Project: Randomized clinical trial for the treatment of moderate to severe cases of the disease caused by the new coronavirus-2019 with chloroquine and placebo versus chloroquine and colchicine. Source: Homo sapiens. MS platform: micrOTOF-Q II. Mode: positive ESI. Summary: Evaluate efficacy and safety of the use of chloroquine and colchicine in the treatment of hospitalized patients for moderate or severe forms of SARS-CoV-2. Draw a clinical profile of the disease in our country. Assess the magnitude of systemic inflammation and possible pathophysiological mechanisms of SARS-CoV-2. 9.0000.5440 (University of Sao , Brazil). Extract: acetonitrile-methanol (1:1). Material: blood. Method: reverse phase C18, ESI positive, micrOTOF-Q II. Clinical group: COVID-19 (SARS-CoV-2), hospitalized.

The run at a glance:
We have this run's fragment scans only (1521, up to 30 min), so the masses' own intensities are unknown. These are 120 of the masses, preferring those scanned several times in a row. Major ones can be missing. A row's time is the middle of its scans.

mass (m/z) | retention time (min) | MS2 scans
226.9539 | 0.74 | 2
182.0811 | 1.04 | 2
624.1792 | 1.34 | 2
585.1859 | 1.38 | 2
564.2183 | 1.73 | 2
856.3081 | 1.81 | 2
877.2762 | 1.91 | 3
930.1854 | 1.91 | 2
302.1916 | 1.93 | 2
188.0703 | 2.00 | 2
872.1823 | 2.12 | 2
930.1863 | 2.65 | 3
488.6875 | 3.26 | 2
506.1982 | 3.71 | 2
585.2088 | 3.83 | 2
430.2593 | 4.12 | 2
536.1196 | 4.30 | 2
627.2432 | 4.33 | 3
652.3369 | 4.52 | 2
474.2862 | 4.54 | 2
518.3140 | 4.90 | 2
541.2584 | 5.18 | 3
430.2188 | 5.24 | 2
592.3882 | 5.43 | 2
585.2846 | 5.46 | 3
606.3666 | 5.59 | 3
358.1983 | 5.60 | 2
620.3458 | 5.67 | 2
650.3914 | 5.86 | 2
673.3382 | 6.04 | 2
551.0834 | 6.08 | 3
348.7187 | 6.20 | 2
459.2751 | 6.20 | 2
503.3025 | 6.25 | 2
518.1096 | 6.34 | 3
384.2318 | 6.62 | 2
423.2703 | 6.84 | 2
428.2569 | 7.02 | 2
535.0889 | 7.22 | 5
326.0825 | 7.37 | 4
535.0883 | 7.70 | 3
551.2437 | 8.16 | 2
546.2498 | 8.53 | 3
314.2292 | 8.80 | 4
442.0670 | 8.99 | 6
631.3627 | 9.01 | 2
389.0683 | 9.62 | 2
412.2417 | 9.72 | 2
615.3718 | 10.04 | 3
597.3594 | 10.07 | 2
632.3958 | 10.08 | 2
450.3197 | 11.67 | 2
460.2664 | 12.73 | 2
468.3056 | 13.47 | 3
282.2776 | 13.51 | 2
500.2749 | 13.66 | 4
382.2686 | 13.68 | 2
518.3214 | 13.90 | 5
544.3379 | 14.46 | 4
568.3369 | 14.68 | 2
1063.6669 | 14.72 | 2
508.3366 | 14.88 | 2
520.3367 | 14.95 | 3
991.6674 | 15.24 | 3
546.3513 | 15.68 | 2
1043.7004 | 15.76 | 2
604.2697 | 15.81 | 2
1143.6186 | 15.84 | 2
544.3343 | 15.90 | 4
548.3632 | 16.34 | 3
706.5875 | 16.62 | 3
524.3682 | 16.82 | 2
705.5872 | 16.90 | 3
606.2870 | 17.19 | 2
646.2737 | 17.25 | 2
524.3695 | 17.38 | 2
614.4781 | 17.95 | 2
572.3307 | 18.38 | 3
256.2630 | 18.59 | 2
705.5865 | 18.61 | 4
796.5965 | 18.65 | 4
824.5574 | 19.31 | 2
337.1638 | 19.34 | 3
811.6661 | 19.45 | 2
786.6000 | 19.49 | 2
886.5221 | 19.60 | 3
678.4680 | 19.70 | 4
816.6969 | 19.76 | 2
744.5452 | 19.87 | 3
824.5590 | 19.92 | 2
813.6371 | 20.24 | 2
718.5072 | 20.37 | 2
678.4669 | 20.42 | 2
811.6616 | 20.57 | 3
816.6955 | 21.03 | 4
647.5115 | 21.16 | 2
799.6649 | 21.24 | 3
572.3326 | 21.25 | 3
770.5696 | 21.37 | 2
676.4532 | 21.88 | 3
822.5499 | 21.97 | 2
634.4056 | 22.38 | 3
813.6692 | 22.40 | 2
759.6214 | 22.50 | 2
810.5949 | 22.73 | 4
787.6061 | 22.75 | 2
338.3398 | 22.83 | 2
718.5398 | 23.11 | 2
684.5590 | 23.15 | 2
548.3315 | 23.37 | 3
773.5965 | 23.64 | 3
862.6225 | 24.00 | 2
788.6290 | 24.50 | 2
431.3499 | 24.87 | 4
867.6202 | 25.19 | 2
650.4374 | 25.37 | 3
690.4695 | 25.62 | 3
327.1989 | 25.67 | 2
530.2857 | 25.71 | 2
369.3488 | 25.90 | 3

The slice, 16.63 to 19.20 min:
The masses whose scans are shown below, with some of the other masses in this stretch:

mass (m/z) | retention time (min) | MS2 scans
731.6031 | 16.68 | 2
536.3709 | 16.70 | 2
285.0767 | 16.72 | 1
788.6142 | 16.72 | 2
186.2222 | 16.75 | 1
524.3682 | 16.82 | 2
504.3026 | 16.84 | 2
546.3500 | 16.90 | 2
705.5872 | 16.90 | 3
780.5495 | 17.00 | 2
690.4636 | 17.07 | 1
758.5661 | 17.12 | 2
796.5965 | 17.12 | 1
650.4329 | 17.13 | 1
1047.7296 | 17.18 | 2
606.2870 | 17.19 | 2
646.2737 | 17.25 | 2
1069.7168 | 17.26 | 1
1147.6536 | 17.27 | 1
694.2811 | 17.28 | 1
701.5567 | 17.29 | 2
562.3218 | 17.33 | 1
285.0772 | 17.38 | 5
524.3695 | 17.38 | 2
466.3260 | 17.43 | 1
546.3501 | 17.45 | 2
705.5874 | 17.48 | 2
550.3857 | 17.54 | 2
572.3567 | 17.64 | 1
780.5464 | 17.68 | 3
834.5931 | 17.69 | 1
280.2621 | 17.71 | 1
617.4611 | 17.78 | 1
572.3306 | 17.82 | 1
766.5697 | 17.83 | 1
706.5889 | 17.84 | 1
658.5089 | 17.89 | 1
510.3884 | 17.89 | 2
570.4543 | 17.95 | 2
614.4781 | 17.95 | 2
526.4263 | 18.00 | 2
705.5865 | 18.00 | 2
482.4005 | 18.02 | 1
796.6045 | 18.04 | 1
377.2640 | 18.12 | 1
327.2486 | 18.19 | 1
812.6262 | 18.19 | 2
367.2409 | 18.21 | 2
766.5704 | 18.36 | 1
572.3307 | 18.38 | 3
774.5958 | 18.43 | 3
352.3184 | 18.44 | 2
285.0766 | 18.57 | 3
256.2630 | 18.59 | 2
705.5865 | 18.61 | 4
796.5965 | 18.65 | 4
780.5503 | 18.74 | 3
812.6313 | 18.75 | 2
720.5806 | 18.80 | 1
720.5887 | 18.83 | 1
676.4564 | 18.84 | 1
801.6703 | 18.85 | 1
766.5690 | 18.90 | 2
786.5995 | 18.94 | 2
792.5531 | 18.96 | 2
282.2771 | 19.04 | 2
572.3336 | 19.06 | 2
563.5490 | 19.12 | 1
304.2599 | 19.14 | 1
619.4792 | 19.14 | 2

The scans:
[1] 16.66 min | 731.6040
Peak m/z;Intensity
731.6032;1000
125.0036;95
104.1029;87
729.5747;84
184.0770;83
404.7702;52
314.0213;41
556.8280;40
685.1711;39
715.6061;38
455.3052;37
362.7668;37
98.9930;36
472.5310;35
Best ion formula, uncertain: C41H84N2O6P+.

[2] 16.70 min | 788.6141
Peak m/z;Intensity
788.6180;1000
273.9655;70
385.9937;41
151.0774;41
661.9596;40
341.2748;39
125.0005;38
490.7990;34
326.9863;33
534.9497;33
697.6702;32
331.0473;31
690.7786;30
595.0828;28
Best ion formula, uncertain: C44H87NO8P+.

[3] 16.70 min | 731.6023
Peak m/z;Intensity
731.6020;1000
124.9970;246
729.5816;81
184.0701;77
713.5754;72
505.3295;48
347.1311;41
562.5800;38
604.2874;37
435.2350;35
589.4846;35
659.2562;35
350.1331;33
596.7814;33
Best ion formula, uncertain: C41H84N2O6P+.

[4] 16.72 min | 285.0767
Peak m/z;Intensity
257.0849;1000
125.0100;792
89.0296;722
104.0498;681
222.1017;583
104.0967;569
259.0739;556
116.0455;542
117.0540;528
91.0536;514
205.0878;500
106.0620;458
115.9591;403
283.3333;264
By mass alone: 117.0540 C5H9O3+, 104.0498 C7H6N+. No formula scored well. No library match.

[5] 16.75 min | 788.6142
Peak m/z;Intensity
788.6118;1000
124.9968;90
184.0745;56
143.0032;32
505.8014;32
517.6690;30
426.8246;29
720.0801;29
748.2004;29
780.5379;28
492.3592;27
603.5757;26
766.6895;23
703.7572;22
phosphatidylcholine; PC 36:1; C44H86NO8P; [M+H]+.
Assigned peaks:
- 603.5757 = C37H80O3P+ (loss of C7H7NO5)
- 788.6118 = C44H87NO8P+ (precursor)

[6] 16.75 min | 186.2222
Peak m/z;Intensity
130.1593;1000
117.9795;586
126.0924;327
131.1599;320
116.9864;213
Precursor loses C4H8 to 130.1593. By mass alone: 130.1593 C8H20N+. No formula scored well. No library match.

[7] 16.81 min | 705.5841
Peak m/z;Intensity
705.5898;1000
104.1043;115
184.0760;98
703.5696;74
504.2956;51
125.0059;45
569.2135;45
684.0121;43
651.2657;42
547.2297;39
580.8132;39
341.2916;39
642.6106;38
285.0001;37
Best ion formula, uncertain: C39H82N2O6P+. A better scan would help confirm this.

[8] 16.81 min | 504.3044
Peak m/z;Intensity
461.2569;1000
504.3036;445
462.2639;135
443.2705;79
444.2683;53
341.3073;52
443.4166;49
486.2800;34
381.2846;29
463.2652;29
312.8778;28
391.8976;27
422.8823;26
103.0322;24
Best ion formula, uncertain: C23H48NNaO7P+. A better scan would help confirm this. Some main peaks are unassigned, so the spectrum may be mixed.

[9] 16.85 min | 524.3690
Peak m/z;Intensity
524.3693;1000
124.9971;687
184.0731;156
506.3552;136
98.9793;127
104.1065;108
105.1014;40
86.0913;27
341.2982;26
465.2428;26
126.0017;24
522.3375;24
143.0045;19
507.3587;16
Ion formula C26H55NO7P+; adduct and structure open.

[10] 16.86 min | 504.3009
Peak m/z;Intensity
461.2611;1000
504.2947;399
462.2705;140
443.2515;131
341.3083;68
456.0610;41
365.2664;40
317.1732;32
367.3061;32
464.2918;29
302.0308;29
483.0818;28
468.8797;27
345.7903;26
Tentatively the lipid LPE 18:0 (C23H48NO7P, [M+Na]+). (p = 0.62).
Assigned peaks:
- 443.2515 = C21H41NaO6P+ (loss of C2H7NO)
- 461.2611 = C21H43NaO7P+ (loss of C2H5N)

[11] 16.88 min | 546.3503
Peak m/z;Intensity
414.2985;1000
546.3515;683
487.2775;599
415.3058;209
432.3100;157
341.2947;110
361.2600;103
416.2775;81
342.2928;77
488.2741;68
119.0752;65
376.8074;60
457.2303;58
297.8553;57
Ion C26H54NNaO7P+, likely [M+Na]+ of C26H54NO7P; structure open. Another ion of the same compound would help confirm this. (p = 0.87).
Assigned peaks:
- 487.2775 = C23H45NaO7P+ (loss of C3H9N)
- 488.2741 = C22H44NNaO7P+ (loss of C4H10)
- 546.3515 = C26H54NNaO7P+ (precursor)

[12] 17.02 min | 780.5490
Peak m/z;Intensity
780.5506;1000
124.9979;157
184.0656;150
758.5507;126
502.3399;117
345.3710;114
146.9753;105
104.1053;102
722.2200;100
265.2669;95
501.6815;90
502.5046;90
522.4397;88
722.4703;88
Ion formula C42H80NNaO8P+; adduct and structure open. Another ion of the same compound would help confirm this.

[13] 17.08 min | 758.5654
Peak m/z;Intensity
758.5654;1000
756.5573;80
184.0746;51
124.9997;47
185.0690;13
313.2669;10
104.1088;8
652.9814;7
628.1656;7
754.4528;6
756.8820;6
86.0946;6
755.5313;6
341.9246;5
Lipid: PC 34:2 (C42H80NO8P, [M+H]+).
Assigned peaks:
- 86.0946 = C5H12N+
- 124.9997 = C2H6O4P+
- 184.0746 = C12H10NO+
- 758.5654 = C42H81NO8P+ (precursor)

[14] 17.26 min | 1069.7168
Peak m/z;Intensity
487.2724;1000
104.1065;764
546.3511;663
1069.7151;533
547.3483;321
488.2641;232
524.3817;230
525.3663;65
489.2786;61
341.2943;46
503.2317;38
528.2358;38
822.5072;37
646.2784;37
Tentatively the lipid LPC 18:0 (C26H54NO7P, [2M+Na]+). Another ion of the same compound would help confirm this. (p = 0.61).
Assigned peaks:
- 104.1065 = C5H14NO+
- 1069.7151 = C52H108N2NaO14P2+ (precursor)

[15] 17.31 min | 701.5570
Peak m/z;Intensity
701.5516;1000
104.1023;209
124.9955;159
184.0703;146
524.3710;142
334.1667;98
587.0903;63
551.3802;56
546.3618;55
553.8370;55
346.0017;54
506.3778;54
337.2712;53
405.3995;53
Level 3: SM 34:2;O2 | C39H77N2O6P | [M+H]+.

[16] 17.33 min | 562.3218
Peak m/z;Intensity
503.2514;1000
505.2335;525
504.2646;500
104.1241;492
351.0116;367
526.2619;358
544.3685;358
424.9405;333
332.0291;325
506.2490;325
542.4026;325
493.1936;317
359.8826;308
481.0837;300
Best ion formula, uncertain: C26H54KNO7P+. Another ion of the same compound would help confirm this. Some main peaks are unassigned, so the spectrum may be mixed.

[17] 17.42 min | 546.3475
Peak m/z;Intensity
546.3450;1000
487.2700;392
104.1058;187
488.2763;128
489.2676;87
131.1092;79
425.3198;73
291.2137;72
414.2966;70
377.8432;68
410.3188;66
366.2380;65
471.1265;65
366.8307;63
Ion formula C26H54NNaO7P+; adduct and structure open. Another ion of the same compound would help confirm this.

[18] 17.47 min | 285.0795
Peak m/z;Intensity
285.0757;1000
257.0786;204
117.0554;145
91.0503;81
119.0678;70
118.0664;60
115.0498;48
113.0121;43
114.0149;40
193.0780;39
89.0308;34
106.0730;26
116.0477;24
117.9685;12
Best ion formula, uncertain: C16H14ClN2O+. A better scan would help confirm this.

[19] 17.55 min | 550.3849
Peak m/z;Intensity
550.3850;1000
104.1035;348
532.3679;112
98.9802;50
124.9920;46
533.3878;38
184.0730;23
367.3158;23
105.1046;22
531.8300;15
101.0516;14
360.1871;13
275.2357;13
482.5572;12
Ion formula C28H57NO7P+; adduct and structure open.

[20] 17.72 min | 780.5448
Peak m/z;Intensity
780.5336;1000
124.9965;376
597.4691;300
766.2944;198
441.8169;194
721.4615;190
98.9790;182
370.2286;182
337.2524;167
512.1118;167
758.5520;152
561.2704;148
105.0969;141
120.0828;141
Ion formula C42H80NNaO8P+; adduct and structure open. Another ion of the same compound would help confirm this. Some main peaks are unassigned, so the spectrum may be mixed.

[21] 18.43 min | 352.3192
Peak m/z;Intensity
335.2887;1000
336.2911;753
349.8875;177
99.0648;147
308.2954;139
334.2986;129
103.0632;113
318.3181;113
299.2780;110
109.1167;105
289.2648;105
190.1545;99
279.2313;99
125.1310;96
By mass alone: 125.1310 C9H17+, 99.0648 C3H7N4+. No formula scored well. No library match.

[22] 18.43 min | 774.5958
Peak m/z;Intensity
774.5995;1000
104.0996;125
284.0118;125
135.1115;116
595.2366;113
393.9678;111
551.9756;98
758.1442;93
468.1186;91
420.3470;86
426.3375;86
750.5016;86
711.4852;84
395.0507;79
Best ion formula, uncertain: C43H85NO8P+.

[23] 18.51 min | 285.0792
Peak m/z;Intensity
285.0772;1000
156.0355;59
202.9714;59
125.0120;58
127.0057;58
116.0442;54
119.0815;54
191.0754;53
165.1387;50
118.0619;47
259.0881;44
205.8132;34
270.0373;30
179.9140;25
Precursor loses C5H7NO3 to 156.0355. No formula scored well. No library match.

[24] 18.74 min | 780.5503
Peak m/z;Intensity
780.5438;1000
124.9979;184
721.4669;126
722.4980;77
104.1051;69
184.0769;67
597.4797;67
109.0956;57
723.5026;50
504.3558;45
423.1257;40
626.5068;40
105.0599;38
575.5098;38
Ion formula C42H80NNaO8P+; adduct and structure open. Another ion of the same compound would help confirm this.

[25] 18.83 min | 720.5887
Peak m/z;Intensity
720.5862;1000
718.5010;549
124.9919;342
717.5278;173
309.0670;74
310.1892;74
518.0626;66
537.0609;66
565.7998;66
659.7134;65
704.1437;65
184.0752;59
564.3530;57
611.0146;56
Best ion formula, uncertain: C40H83NO7P+.

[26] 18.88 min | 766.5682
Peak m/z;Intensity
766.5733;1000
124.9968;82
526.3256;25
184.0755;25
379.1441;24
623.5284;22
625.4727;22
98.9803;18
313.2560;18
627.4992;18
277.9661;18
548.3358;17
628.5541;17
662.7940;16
Best ion formula, uncertain: C44H81NO7P+.

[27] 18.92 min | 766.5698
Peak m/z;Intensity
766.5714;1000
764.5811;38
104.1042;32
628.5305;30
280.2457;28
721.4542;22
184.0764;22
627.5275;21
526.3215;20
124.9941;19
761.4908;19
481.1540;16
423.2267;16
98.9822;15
Best ion formula, uncertain: C44H81NO7P+.

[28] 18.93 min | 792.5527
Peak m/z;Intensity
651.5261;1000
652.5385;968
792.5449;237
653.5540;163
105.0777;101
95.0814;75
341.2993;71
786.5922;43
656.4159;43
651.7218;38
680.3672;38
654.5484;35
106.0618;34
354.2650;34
PE 40:6, C45H78NO8P, [M+H]+; phosphatidylethanolamine by its class-specific fragments.
Assigned peaks:
- 652.5385 = C39H75NO4P+ (loss of C6H4O4)
- 653.5540 = C43H73O4+ (loss of C2H6NO4P)
- 792.5449 = C45H79NO8P+ (precursor)

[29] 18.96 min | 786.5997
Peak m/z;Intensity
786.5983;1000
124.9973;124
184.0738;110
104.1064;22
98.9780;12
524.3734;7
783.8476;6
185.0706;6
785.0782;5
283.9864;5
PC 36:2, C44H84NO8P, [M+H]+; phosphatidylcholine by its class-specific fragments. Only the total of carbons and double bonds is known.
Assigned peaks:
- 104.1064 = C5H14NO+
- 524.3734 = C26H55NO7P+
- 786.5983 = C44H85NO8P+ (precursor)

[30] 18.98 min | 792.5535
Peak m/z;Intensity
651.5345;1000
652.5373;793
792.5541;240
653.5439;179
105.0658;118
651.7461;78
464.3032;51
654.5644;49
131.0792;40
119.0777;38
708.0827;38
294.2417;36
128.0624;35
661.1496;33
Ion C45H79NO8P+, likely [M+H]+ of C45H78NO8P; structure open. (p = 0.94). Likely class: Glycerophospholipids.
Assigned peaks:
- 651.5345 = C43H71O4+ (loss of C2H8NO4P)
- 652.5373 = C39H75NO4P+ (loss of C6H4O4)
- 792.5541 = C45H79NO8P+ (precursor)

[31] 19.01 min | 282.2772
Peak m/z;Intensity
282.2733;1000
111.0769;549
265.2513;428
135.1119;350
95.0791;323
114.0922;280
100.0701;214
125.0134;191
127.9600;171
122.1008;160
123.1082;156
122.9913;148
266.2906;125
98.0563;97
Precursor loses NH3 to 265.2513. By mass alone: 114.0922 C6H12NO+. No formula scored well. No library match.

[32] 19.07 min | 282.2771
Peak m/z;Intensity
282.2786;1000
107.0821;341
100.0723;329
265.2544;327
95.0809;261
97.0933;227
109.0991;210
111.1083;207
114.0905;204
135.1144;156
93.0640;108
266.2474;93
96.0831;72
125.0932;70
Best ion formula, uncertain: C18H36NO+. Possibly formed in the source. Some main peaks are unassigned, so the spectrum may be mixed.

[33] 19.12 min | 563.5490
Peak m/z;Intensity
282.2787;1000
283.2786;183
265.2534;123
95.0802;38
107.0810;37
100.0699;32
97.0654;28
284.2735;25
Ion formula C36H71N2O2+; adduct and structure open. (p = 1.00).
Assigned peaks:
- 265.2534 = C18H33O+
- 282.2787 = C18H36NO+

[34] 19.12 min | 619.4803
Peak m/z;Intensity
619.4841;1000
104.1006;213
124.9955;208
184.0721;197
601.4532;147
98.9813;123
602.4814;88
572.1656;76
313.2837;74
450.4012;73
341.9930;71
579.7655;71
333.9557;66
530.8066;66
SM 28:1;O2, C33H67N2O6P, [M+H]+; sphingomyelin by its class-specific fragments.
Assigned peaks:
- 184.0721 = C5H15NO4P+
- 313.2837 = C18H37N2O2+
- 450.4012 = C25H57NO3P+ (loss of C8H11NO3)
- 619.4841 = C33H68N2O6P+ (precursor)

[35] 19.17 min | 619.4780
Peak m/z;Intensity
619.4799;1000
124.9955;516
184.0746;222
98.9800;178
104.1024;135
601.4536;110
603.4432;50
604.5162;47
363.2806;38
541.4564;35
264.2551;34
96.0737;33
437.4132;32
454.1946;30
Best ion formula, uncertain: C33H68N2O6P+.

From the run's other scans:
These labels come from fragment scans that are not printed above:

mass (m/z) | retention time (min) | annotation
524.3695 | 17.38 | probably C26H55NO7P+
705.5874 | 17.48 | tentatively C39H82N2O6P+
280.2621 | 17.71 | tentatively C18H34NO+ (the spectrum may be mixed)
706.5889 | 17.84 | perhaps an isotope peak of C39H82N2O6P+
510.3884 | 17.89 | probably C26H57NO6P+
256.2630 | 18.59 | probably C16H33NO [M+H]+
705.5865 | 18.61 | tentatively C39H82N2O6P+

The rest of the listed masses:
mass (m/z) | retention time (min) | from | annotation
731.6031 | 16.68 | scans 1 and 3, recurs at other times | tentatively C41H84N2O6P+ (perhaps background, or a peak's tail)
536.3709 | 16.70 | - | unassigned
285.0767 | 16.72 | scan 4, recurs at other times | unassigned (perhaps background, or a peak's tail)
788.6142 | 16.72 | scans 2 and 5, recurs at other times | PC 36:1, C44H86NO8P [M+H]+ (perhaps background, or a peak's tail)
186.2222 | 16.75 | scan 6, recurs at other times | unassigned (perhaps background, or a peak's tail)
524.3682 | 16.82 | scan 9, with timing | probably [M+H]+ of the molecule that gives 546.3500 (C26H54NO7P)
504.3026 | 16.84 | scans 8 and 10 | tentatively LPE 18:0, C23H48NO7P [M+Na]+
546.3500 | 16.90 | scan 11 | probably C26H54NO7P [M+Na]+
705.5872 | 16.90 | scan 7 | tentatively C39H82N2O6P+
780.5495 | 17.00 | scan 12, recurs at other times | probably C42H80NNaO8P+ (perhaps background, or a peak's tail)
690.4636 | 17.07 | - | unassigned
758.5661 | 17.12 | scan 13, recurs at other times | PC 34:2, C42H80NO8P [M+H]+ (perhaps background, or a peak's tail)
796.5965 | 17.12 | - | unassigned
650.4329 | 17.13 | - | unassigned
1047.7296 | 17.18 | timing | probably [2M+H]+ of the molecule that gives 1069.7168 (tentatively LPC 18:0)
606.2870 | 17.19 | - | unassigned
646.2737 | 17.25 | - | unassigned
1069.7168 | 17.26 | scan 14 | tentatively LPC 18:0, C26H54NO7P [2M+Na]+
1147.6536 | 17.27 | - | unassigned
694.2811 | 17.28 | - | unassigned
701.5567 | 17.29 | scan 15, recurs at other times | SM 34:2;O2, C39H77N2O6P [M+H]+ (perhaps background, or a peak's tail)
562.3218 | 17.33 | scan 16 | tentatively C26H54KNO7P+ (the spectrum may be mixed)
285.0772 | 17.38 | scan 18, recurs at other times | tentatively C16H14ClN2O+ (perhaps background, or a peak's tail)
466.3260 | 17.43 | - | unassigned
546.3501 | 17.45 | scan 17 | probably C26H54NNaO7P+
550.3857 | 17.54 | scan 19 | probably C28H57NO7P+
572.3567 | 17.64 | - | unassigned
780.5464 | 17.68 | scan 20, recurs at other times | probably C42H80NNaO8P+ (the spectrum may be mixed) (perhaps background, or a peak's tail)
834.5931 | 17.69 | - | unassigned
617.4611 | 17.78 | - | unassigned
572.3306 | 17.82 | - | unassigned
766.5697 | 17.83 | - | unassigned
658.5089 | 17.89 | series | likely a PEG-type polymer or detergent, in a series 44.026 Da apart in neutral mass
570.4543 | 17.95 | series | likely a PEG-type polymer or detergent, in a series 44.026 Da apart in neutral mass
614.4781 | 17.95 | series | likely a PEG-type polymer or detergent, in a series 44.026 Da apart in neutral mass
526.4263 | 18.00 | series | likely a PEG-type polymer or detergent, in a series 44.026 Da apart in neutral mass
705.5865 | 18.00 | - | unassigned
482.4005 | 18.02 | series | likely a PEG-type polymer or detergent, in a series 44.026 Da apart in neutral mass
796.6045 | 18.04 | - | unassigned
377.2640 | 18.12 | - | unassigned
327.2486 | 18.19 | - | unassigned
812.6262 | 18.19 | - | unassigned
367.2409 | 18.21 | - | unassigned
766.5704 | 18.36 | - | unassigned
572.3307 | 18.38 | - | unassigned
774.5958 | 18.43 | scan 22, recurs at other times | tentatively C43H85NO8P+ (perhaps background, or a peak's tail)
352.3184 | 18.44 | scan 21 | unassigned
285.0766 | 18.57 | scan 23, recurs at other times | unassigned (perhaps background, or a peak's tail)
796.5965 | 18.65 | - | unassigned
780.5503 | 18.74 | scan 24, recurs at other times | probably C42H80NNaO8P+ (perhaps background, or a peak's tail)
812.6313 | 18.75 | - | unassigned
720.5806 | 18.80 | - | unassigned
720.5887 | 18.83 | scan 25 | tentatively C40H83NO7P+
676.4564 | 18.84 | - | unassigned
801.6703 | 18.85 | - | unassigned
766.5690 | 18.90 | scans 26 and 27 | tentatively C44H81NO7P+
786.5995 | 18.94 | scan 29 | PC 36:2, C44H84NO8P [M+H]+
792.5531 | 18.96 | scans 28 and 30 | PE 40:6, C45H78NO8P [M+H]+
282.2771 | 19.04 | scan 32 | tentatively C18H36NO+ (the spectrum may be mixed)
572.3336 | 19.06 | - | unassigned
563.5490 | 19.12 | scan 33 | C36H71N2O2+
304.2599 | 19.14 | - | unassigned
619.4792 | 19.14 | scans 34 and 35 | SM 28:1;O2, C33H67N2O6P [M+H]+

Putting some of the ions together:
- At 16.90 min, 2 masses probably come from one molecule, C26H54NO7P: 546.3500 [M+Na]+ and 524.3682 [M+H]+.
- At 17.26 min, 2 masses probably come from one molecule, tentatively LPC 18:0 (C26H54NO7P): 1069.7168 [2M+Na]+ and 1047.7296 [2M+H]+.